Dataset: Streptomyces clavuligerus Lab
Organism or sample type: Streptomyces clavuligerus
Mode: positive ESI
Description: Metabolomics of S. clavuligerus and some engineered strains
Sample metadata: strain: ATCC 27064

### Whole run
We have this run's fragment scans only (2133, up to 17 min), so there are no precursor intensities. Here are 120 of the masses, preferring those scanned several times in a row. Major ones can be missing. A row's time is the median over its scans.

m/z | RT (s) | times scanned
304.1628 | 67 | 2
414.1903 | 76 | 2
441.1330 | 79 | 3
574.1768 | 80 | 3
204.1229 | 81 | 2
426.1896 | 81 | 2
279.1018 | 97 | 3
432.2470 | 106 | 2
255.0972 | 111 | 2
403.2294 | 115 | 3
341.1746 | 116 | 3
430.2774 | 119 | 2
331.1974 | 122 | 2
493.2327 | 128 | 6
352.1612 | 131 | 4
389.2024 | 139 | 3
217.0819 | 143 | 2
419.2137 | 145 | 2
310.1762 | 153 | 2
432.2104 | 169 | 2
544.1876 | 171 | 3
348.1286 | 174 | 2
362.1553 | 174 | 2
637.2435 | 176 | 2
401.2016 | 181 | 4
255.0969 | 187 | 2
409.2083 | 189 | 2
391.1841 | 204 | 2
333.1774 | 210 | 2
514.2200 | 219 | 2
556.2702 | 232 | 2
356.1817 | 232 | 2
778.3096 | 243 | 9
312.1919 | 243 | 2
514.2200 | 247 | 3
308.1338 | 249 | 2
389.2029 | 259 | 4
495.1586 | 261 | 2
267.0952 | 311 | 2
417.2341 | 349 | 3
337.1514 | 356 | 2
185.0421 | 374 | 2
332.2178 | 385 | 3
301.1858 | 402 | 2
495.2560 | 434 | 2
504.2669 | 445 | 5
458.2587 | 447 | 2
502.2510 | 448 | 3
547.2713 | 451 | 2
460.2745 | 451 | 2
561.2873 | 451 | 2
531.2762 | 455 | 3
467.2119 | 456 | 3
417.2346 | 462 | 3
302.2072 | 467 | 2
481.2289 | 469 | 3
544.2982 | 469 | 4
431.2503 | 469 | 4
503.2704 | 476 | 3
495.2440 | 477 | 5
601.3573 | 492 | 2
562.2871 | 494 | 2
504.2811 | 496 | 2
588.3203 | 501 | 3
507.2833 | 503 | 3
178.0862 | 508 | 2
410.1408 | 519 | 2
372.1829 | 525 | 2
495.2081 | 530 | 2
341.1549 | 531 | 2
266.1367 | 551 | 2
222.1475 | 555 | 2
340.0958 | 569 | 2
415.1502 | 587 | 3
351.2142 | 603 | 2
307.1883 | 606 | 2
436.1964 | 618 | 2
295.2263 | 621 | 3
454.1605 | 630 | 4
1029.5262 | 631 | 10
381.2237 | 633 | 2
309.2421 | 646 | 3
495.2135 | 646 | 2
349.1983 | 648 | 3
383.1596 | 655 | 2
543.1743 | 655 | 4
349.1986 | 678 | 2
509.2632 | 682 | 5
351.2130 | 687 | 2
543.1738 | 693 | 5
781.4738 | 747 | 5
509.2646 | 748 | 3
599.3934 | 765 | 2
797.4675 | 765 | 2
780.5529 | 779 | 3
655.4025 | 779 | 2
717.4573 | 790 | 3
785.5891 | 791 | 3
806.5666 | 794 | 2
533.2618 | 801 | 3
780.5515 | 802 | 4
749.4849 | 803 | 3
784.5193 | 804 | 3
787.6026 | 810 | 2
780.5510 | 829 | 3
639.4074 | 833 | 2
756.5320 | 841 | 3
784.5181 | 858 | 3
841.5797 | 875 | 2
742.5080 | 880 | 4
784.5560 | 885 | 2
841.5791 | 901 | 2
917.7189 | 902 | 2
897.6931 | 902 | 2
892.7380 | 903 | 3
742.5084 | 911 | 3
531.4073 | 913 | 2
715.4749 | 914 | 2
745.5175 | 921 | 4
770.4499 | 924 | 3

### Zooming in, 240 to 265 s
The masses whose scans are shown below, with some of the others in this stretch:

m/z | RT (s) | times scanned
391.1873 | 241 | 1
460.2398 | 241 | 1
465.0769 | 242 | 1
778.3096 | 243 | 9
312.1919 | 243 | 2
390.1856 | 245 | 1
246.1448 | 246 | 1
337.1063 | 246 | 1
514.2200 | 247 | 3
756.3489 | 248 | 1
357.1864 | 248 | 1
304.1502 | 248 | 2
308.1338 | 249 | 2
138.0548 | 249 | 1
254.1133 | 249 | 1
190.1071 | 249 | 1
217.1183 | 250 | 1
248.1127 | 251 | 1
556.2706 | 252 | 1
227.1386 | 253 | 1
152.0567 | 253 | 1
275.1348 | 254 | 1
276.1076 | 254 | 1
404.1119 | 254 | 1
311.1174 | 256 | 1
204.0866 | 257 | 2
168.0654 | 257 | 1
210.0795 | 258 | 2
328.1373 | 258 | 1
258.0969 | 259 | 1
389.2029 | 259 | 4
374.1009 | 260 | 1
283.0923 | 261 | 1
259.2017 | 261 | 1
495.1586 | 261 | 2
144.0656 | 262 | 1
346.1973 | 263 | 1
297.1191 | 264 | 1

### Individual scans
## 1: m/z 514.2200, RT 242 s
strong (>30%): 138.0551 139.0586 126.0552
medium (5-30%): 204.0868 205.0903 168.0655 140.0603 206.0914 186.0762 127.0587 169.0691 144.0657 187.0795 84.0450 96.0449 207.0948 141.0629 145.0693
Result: Small ions: 168.0655 C8H10NO3+, 144.0657 C6H10NO3+, 138.0551 C7H8NO2+, 126.0552 C6H8NO2+, 96.0449 C5H6NO+, 84.0450 C4H6NO+.

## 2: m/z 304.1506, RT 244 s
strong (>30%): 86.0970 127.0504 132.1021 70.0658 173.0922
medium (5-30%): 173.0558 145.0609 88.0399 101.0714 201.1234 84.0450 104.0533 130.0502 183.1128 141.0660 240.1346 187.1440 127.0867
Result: Ion C12H22N3O6+, likely [M+H]+ of C12H21N3O6; structure open.
Candidates for C12H21N3O6 [M+H]+, with the chance of each: 9% Gly-Asp-Ile, CCC(C)C(NC(=O)C(CC(=O)O)NC(=O)CN)C(=O)O | 7% Gly-Asp-Leu, CC(C)CC(NC(=O)C(CC(=O)O)NC(=O)CN)C(=O)O | 84% none of these
Assigned peaks: 70.0658 C4H8N+ | 84.0450 C4H6NO+ | 86.0970 C5H12N+ | 88.0399 C3H6NO2+ | 101.0714 C4H9N2O+ | 127.0504 C5H7N2O2+ | 127.0867 C6H11N2O+ | 130.0502 C5H8NO3+ | 132.1021 C6H14NO2+ | 141.0660 C6H9N2O2+ | 145.0609 C5H9N2O3+ | 173.0558 C6H9N2O4+ | 173.0922 C7H13N2O3+ | 183.1128 C9H15N2O2+ | 187.1440 C9H19N2O2+ | 201.1234 C9H17N2O3+ | 240.1346 C11H18N3O3+ (CH2O2 + H2O lost)

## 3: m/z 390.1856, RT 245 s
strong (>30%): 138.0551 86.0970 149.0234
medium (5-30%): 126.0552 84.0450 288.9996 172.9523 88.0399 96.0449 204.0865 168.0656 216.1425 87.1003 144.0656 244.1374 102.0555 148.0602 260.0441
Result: Small ions: 168.0656 C8H10NO3+, 144.0656 C6H10NO3+, 138.0551 C7H8NO2+, 126.0552 C6H8NO2+, 102.0555 C4H8NO2+, 96.0449 C5H6NO+, 88.0399 C3H6NO2+, 86.0970 C5H12N+, 84.0450 C4H6NO+.

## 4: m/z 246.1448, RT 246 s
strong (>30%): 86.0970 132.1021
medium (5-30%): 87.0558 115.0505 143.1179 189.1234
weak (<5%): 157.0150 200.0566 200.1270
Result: [M+H]+ of C10H19N3O4; a weak lead is Gly-Gly-Leu, CC(C)CC(NC(=O)CNC(=O)CN)C(=O)O or something close to it.
Assigned peaks: 86.0970 C5H12N+ | 87.0558 C3H7N2O+ | 115.0505 C4H7N2O2+ | 132.1021 C6H14NO2+ | 143.1179 C7H15N2O+ | 189.1234 C8H17N2O3+ (C2H3NO lost)

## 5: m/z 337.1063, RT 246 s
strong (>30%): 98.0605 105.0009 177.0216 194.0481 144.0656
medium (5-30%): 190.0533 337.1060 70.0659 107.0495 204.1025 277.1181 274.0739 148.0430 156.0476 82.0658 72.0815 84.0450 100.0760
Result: Ion C12H21N2O7S+, likely [M+H]+ of C12H20N2O7S; structure open.
Candidates for C12H20N2O7S [M+H]+, with the chance of each: 19% NC(CCCC(=O)NC(CSCCC(=O)O)C(=O)O)C(=O)O (in silico) | 81% none of these
Assigned peaks: 70.0659 C4H8N+ | 72.0815 C4H10N+ | 82.0658 C5H8N+ | 84.0450 C4H6NO+ | 98.0605 C5H8NO+ | 100.0760 C5H10NO+ | 105.0009 C3H5O2S+ | 107.0495 C7H7O+ | 144.0656 C6H10NO3+ | 148.0430 C5H10NO2S+ | 156.0476 C7H10NOS+ | 177.0216 C6H9O4S+ | 190.0533 C7H12NO3S+ | 194.0481 C6H12NO4S+ | 337.1060 C12H21N2O7S+ precursor

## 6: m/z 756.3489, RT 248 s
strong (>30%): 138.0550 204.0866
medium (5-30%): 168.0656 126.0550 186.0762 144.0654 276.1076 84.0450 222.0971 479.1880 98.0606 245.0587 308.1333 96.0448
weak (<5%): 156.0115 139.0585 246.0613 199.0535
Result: Small ions: 168.0656 C8H10NO3+, 144.0654 C6H10NO3+, 138.0550 C7H8NO2+, 126.0550 C6H8NO2+, 98.0606 C5H8NO+, 96.0448 C5H6NO+, 84.0450 C4H6NO+.

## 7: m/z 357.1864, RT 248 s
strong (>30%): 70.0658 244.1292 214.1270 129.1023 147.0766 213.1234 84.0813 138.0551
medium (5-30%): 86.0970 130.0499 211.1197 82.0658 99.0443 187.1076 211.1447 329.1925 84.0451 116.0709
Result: Mass differences fit CO to 329.1925. Small ions: 147.0766 C5H11N2O3+, 138.0551 C7H8NO2+, 130.0499 C5H8NO3+, 129.1023 C6H13N2O+, 116.0709 C5H10NO2+, 99.0443 C5H7O2+, 86.0970 C5H12N+, 84.0813 C5H10N+, 82.0658 C5H8N+.

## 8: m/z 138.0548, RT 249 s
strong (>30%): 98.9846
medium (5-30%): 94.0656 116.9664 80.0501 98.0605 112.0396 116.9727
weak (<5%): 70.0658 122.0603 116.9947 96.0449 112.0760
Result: The ion is C7H8NO2+. Some main peaks are unassigned, so the spectrum may be mixed.

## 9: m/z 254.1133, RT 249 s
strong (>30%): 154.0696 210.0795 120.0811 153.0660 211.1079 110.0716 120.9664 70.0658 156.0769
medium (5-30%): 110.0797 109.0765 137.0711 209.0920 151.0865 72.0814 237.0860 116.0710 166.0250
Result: Mass differences fit HNCO to 211.1079, CH3NO to 209.0920. Small ions: 166.0250 C6H4N3O3+, 156.0769 C6H10N3O2+, 153.0660 C7H9N2O2+, 151.0865 C8H11N2O+, 137.0711 C7H9N2O+, 120.0811 C8H10N+, 116.0710 C5H10NO2+, 110.0716 C5H8N3+, 109.0765 C6H9N2+.

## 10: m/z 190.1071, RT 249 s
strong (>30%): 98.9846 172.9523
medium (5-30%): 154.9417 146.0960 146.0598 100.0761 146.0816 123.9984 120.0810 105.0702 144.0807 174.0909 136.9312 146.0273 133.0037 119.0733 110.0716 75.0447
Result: Tentative composition C8H16NO4+. Some main peaks are unassigned, so the spectrum may be mixed.

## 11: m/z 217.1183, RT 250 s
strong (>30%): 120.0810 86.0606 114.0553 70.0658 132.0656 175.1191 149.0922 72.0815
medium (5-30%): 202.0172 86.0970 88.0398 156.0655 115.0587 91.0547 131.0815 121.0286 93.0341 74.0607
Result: Ion C9H17N2O4+, likely [M+H]+ of C9H16N2O4; structure open.
Candidates for C9H16N2O4 [M+H]+, with the chance of each: 14% 2,5-Bis(acetylamino)pentanoic acid, CC(=O)NCCCC(NC(C)=O)C(=O)O | 86% none of these
Assigned peaks: 70.0658 C4H8N+ | 72.0815 C4H10N+ | 74.0607 C3H8NO+ | 86.0606 C4H8NO+ | 86.0970 C5H12N+ | 88.0398 C3H6NO2+ | 91.0547 C7H7+ | 93.0341 C6H5O+ | 114.0553 C5H8NO2+ | 120.0810 C8H10N+ | 121.0286 C7H5O2+ | 131.0815 C5H11N2O2+ (C4H6O2 lost) | 132.0656 C5H10NO3+ (C4H7NO lost) | 149.0922 C5H13N2O3+ (C4H4O lost) | 156.0655 C7H10NO3+ (C2H7NO lost)

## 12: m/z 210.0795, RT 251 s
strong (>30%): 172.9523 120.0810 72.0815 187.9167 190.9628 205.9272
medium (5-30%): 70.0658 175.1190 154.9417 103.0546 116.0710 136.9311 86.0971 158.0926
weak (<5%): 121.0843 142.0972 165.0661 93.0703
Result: Tentative composition C7H16NO4S+. A better scan would help confirm this. Some main peaks are unassigned, so the spectrum may be mixed.

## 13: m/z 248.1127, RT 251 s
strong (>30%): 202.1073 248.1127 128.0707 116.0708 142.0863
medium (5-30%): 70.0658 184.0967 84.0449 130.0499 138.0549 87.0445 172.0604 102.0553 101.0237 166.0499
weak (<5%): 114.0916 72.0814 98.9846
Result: Ion C10H18NO6+, likely [M+H]+ of C10H17NO6; structure open.
Assigned peaks: 70.0658 C4H8N+ | 84.0449 C4H6NO+ | 87.0445 C4H7O2+ | 101.0237 C4H5O3+ | 102.0553 C4H8NO2+ | 114.0916 C6H12NO+ | 116.0708 C5H10NO2+ | 128.0707 C6H10NO2+ | 130.0499 C5H8NO3+ | 138.0549 C7H8NO2+ | 142.0863 C7H12NO2+ | 166.0499 C8H8NO3+ | 172.0604 C7H10NO4+ (C3H8O2 lost) | 184.0967 C9H14NO3+ (CH2O2 + H2O lost) | 202.1073 C9H16NO4+ (CH2O2 lost) | 248.1127 C10H18NO6+ precursor

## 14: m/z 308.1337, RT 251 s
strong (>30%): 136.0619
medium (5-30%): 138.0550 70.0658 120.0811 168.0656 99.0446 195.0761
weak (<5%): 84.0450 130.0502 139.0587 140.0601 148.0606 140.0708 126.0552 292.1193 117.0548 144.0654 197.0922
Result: The ion is C12H22NO8+. A better scan would help confirm this.

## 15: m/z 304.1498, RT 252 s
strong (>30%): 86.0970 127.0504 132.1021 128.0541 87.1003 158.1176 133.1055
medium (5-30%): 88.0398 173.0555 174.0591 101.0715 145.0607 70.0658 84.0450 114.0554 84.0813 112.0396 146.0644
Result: Ion C12H22N3O6+, likely [M+H]+ of C12H21N3O6; structure open. A better scan would help confirm this.
Candidates for C12H21N3O6 [M+H]+, with the chance of each: 9% Gly-Asp-Leu, CC(C)CC(NC(=O)C(CC(=O)O)NC(=O)CN)C(=O)O | 9% Gly-Asp-Ile, CCC(C)C(NC(=O)C(CC(=O)O)NC(=O)CN)C(=O)O | 82% none of these
Assigned peaks: 70.0658 C4H8N+ | 84.0450 C4H6NO+ | 84.0813 C5H10N+ | 86.0970 C5H12N+ | 88.0398 C3H6NO2+ | 101.0715 C4H9N2O+ | 112.0396 C5H6NO2+ | 114.0554 C5H8NO2+ | 127.0504 C5H7N2O2+ | 132.1021 C6H14NO2+ | 145.0607 C5H9N2O3+ | 158.1176 C8H16NO2+ | 173.0555 C6H9N2O4+

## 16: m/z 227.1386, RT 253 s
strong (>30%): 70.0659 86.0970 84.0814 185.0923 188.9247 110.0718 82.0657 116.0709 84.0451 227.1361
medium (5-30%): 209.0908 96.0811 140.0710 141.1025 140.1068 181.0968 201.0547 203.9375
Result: Tentative composition C11H19N2O3+.
Assigned peaks: 70.0659 C4H8N+ | 82.0657 C5H8N+ | 84.0451 C4H6NO+ | 84.0814 C5H10N+ | 86.0970 C5H12N+ | 96.0811 C6H10N+ | 116.0709 C5H10NO2+ | 140.0710 C7H10NO2+ (C4H9NO lost) | 140.1068 C8H14NO+ (C3H5NO2 lost) | 141.1025 C7H13N2O+ (C4H6O2 lost) | 181.0968 C9H13N2O2+ (C2H6O lost) | 185.0923 C8H13N2O3+ (C3H6 lost)

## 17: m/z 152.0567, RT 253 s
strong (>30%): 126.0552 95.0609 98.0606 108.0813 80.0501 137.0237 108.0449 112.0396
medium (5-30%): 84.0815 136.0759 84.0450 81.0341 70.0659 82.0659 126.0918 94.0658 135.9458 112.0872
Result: The ion is C5H6N5O+. A better scan would help confirm this. Some main peaks are unassigned, so the spectrum may be mixed.

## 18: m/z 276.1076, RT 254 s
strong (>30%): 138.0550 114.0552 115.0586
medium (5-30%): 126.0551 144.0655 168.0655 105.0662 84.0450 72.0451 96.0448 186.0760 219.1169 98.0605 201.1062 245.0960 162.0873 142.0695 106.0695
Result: The ion is C11H18NO7+.
Assigned peaks: 72.0451 C3H6NO+ | 84.0450 C4H6NO+ | 96.0448 C5H6NO+ | 98.0605 C5H8NO+ | 114.0552 C5H8NO2+ | 126.0551 C6H8NO2+ | 138.0550 C7H8NO2+ | 144.0655 C6H10NO3+ | 168.0655 C8H10NO3+ | 186.0760 C8H12NO4+ (C3H6O3 lost)

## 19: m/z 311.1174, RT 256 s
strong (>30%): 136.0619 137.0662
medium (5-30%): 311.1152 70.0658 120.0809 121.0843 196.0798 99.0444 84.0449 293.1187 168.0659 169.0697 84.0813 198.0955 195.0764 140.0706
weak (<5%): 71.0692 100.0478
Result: Small ions: 168.0659 C8H10NO3+, 140.0706 C7H10NO2+, 120.0809 C8H10N+, 99.0444 C5H7O2+, 84.0813 C5H10N+, 84.0449 C4H6NO+.

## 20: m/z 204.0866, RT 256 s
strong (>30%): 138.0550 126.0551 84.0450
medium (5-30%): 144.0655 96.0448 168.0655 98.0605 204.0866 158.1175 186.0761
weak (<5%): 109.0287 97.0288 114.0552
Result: The ion is C8H14NO5+. Likely class: Organooxygen compounds.
Assigned peaks: 84.0450 C4H6NO+ | 96.0448 C5H6NO+ | 97.0288 C5H5O2+ | 98.0605 C5H8NO+ | 109.0287 C6H5O2+ | 126.0551 C6H8NO2+ (C2H6O3 lost) | 138.0550 C7H8NO2+ | 144.0655 C6H10NO3+ (C2H4O2 lost) | 168.0655 C8H10NO3+ (2 H2O lost) | 186.0761 C8H12NO4+ (H2O lost) | 204.0866 C8H14NO5+ precursor

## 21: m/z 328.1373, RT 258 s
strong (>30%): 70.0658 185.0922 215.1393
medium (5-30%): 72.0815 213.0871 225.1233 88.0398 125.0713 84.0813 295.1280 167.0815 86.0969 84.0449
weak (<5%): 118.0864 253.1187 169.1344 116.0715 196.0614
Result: Small ions: 167.0815 C8H11N2O2+, 125.0713 C6H9N2O+, 88.0398 C3H6NO2+, 86.0969 C5H12N+, 84.0813 C5H10N+, 84.0449 C4H6NO+.

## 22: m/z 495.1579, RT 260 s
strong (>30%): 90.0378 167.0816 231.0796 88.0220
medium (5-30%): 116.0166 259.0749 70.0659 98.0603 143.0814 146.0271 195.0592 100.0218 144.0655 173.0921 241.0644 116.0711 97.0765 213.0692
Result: Small ions: 173.0921 C7H13N2O3+, 167.0816 C8H11N2O2+, 144.0655 C6H10NO3+, 143.0814 C6H11N2O2+, 116.0711 C5H10NO2+, 98.0603 C5H8NO+, 97.0765 C5H9N2+. Ranked ion formulas (unconfirmed): C26H27N2O6S+ 0.36.

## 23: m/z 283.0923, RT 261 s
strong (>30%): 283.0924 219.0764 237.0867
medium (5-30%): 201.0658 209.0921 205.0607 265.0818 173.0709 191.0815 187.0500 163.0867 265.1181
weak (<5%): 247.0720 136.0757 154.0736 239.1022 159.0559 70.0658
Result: Ion C12H15N2O6+, likely [M+H]+ of C12H14N2O6; structure open.
Assigned peaks: 70.0658 C4H8N+ | 136.0757 C8H10NO+ | 154.0736 C7H10N2O2+• | 159.0559 C9H7N2O+ | 163.0867 C9H11N2O+ | 173.0709 C10H9N2O+ | 187.0500 C10H7N2O2+ | 191.0815 C10H11N2O2+ (C2H4O4 lost) | 201.0658 C11H9N2O2+ | 205.0607 C10H9N2O3+ (C2H6O3 lost) | 209.0921 C10H13N2O3+ (C2H2O3 lost) | 219.0764 C11H11N2O3+ (CH2O2 + H2O lost) | 237.0867 C11H13N2O4+ (CH2O2 lost) | 239.1022 C11H15N2O4+ (CO2 lost) | 247.0720 C12H11N2O4+ (2 H2O lost) | 265.0818 C12H13N2O5+ (H2O lost) | 283.0924 C12H15N2O6+ precursor

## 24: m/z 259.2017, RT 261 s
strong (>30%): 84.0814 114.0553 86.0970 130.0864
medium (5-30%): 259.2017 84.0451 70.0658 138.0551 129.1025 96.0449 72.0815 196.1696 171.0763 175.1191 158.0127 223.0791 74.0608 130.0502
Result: Ion C13H27N2O3+, likely [M+H]+ of C13H26N2O3; structure open.
Candidates for C13H26N2O3 [M+H]+, with the chance of each: 6% 5-amino-2-(octanoylamino)pentanoic acid, CCCCCCCC(=O)NC(CCCN)C(=O)O | 5% 2-amino-6-(heptanoylamino)hexanoic acid, CCCCCCC(=O)NCCCCC(N)C(=O)O (in silico) | 4% 6-amino-2-(heptanoylamino)hexanoic acid, CCCCCCC(=O)NC(CCCCN)C(=O)O (in silico) | 85% none of these
Assigned peaks: 70.0658 C4H8N+ | 72.0815 C4H10N+ | 74.0608 C3H8NO+ | 84.0451 C4H6NO+ | 84.0814 C5H10N+ | 86.0970 C5H12N+ | 96.0449 C5H6NO+ | 114.0553 C5H8NO2+ | 129.1025 C6H13N2O+ | 130.0502 C5H8NO3+ | 130.0864 C6H12NO2+ | 138.0551 C7H8NO2+ | 196.1696 C12H22NO+ (CH5NO2 lost) | 259.2017 C13H27N2O3+ precursor

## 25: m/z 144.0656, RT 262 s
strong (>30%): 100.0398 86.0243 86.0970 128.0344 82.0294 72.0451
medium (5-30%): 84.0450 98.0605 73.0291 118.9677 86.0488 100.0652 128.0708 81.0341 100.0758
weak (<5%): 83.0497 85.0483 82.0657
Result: The ion is C6H10NO3+.
Assigned peaks: 72.0451 C3H6NO+ (C3H4O2 lost) | 73.0291 C3H5O2+ (C3H5NO lost) | 81.0341 C5H5O+ (CH5NO2 lost) | 82.0294 C4H4NO+ (C2H6O2 lost) | 83.0497 C5H7O+ (CH3NO2 lost) | 84.0450 C4H6NO+ (C2H4O2 lost) | 86.0243 C3H4NO2+ (C3H6O lost) | 98.0605 C5H8NO+ (CH2O2 lost) | 100.0398 C4H6NO2+ (C2H4O lost) | 100.0758 C5H10NO+ (CO2 lost) | 128.0344 C5H6NO3+ (CH4 lost)

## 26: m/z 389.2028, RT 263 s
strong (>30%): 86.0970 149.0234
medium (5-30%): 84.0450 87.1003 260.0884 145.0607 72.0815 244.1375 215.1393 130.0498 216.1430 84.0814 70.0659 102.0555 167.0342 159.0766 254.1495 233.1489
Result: Ion C16H29N4O7+, likely [M+H]+ of C16H28N4O7; structure open.
Assigned peaks: 70.0659 C4H8N+ | 72.0815 C4H10N+ | 84.0450 C4H6NO+ | 84.0814 C5H10N+ | 86.0970 C5H12N+ | 102.0555 C4H8NO2+ | 130.0498 C5H8NO3+ | 145.0607 C5H9N2O3+ | 149.0234 C8H5O3+ | 159.0766 C6H11N2O3+ | 167.0342 C8H7O4+ | 215.1393 C10H19N2O3+ | 254.1495 C12H20N3O3+ | 260.0884 C9H14N3O6+

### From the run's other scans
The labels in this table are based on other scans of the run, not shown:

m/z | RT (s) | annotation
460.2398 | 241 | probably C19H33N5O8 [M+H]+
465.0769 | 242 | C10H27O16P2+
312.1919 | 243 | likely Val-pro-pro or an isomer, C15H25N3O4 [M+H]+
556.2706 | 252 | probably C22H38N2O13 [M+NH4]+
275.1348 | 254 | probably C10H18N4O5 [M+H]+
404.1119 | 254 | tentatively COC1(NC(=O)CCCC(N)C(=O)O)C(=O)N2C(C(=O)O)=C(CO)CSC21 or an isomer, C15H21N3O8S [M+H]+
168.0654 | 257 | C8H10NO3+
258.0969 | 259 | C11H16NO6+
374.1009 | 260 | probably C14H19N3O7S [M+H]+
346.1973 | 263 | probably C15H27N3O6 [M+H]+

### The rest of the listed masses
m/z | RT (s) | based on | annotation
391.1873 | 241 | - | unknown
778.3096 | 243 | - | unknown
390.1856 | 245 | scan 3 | unknown
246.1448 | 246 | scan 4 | tentatively Gly-Gly-Leu or an isomer, C10H19N3O4 [M+H]+
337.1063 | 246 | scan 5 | probably C12H20N2O7S [M+H]+
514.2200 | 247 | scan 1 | unknown
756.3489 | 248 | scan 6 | unknown
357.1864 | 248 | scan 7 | unknown
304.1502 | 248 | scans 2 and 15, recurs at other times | probably C12H21N3O6 [M+H]+ (perhaps background, or a peak's tail)
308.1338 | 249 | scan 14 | probably C12H22NO8+
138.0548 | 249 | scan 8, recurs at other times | probably C7H8NO2+ (the spectrum may be mixed) (perhaps background, or a peak's tail)
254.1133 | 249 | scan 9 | unknown
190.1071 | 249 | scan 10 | tentatively C8H16NO4+ (the spectrum may be mixed)
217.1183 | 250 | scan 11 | probably C9H16N2O4 [M+H]+
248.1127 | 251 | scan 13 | probably C10H17NO6 [M+H]+
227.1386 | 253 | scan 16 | tentatively C11H19N2O3+
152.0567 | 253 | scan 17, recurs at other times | probably C5H6N5O+ (the spectrum may be mixed) (perhaps background, or a peak's tail)
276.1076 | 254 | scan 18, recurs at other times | C11H18NO7+ (perhaps background, or a peak's tail)
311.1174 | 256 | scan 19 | unknown
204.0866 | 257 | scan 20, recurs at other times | C8H14NO5+ (perhaps background, or a peak's tail)
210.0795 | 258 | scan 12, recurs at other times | tentatively C7H16NO4S+ (the spectrum may be mixed) (perhaps background, or a peak's tail)
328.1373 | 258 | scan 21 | unknown
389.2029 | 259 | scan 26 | probably C16H28N4O7 [M+H]+
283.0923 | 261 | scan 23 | probably C12H14N2O6 [M+H]+
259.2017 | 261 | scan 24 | probably C13H26N2O3 [M+H]+
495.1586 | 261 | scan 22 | unknown
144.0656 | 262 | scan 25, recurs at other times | C6H10NO3+ (perhaps background, or a peak's tail)
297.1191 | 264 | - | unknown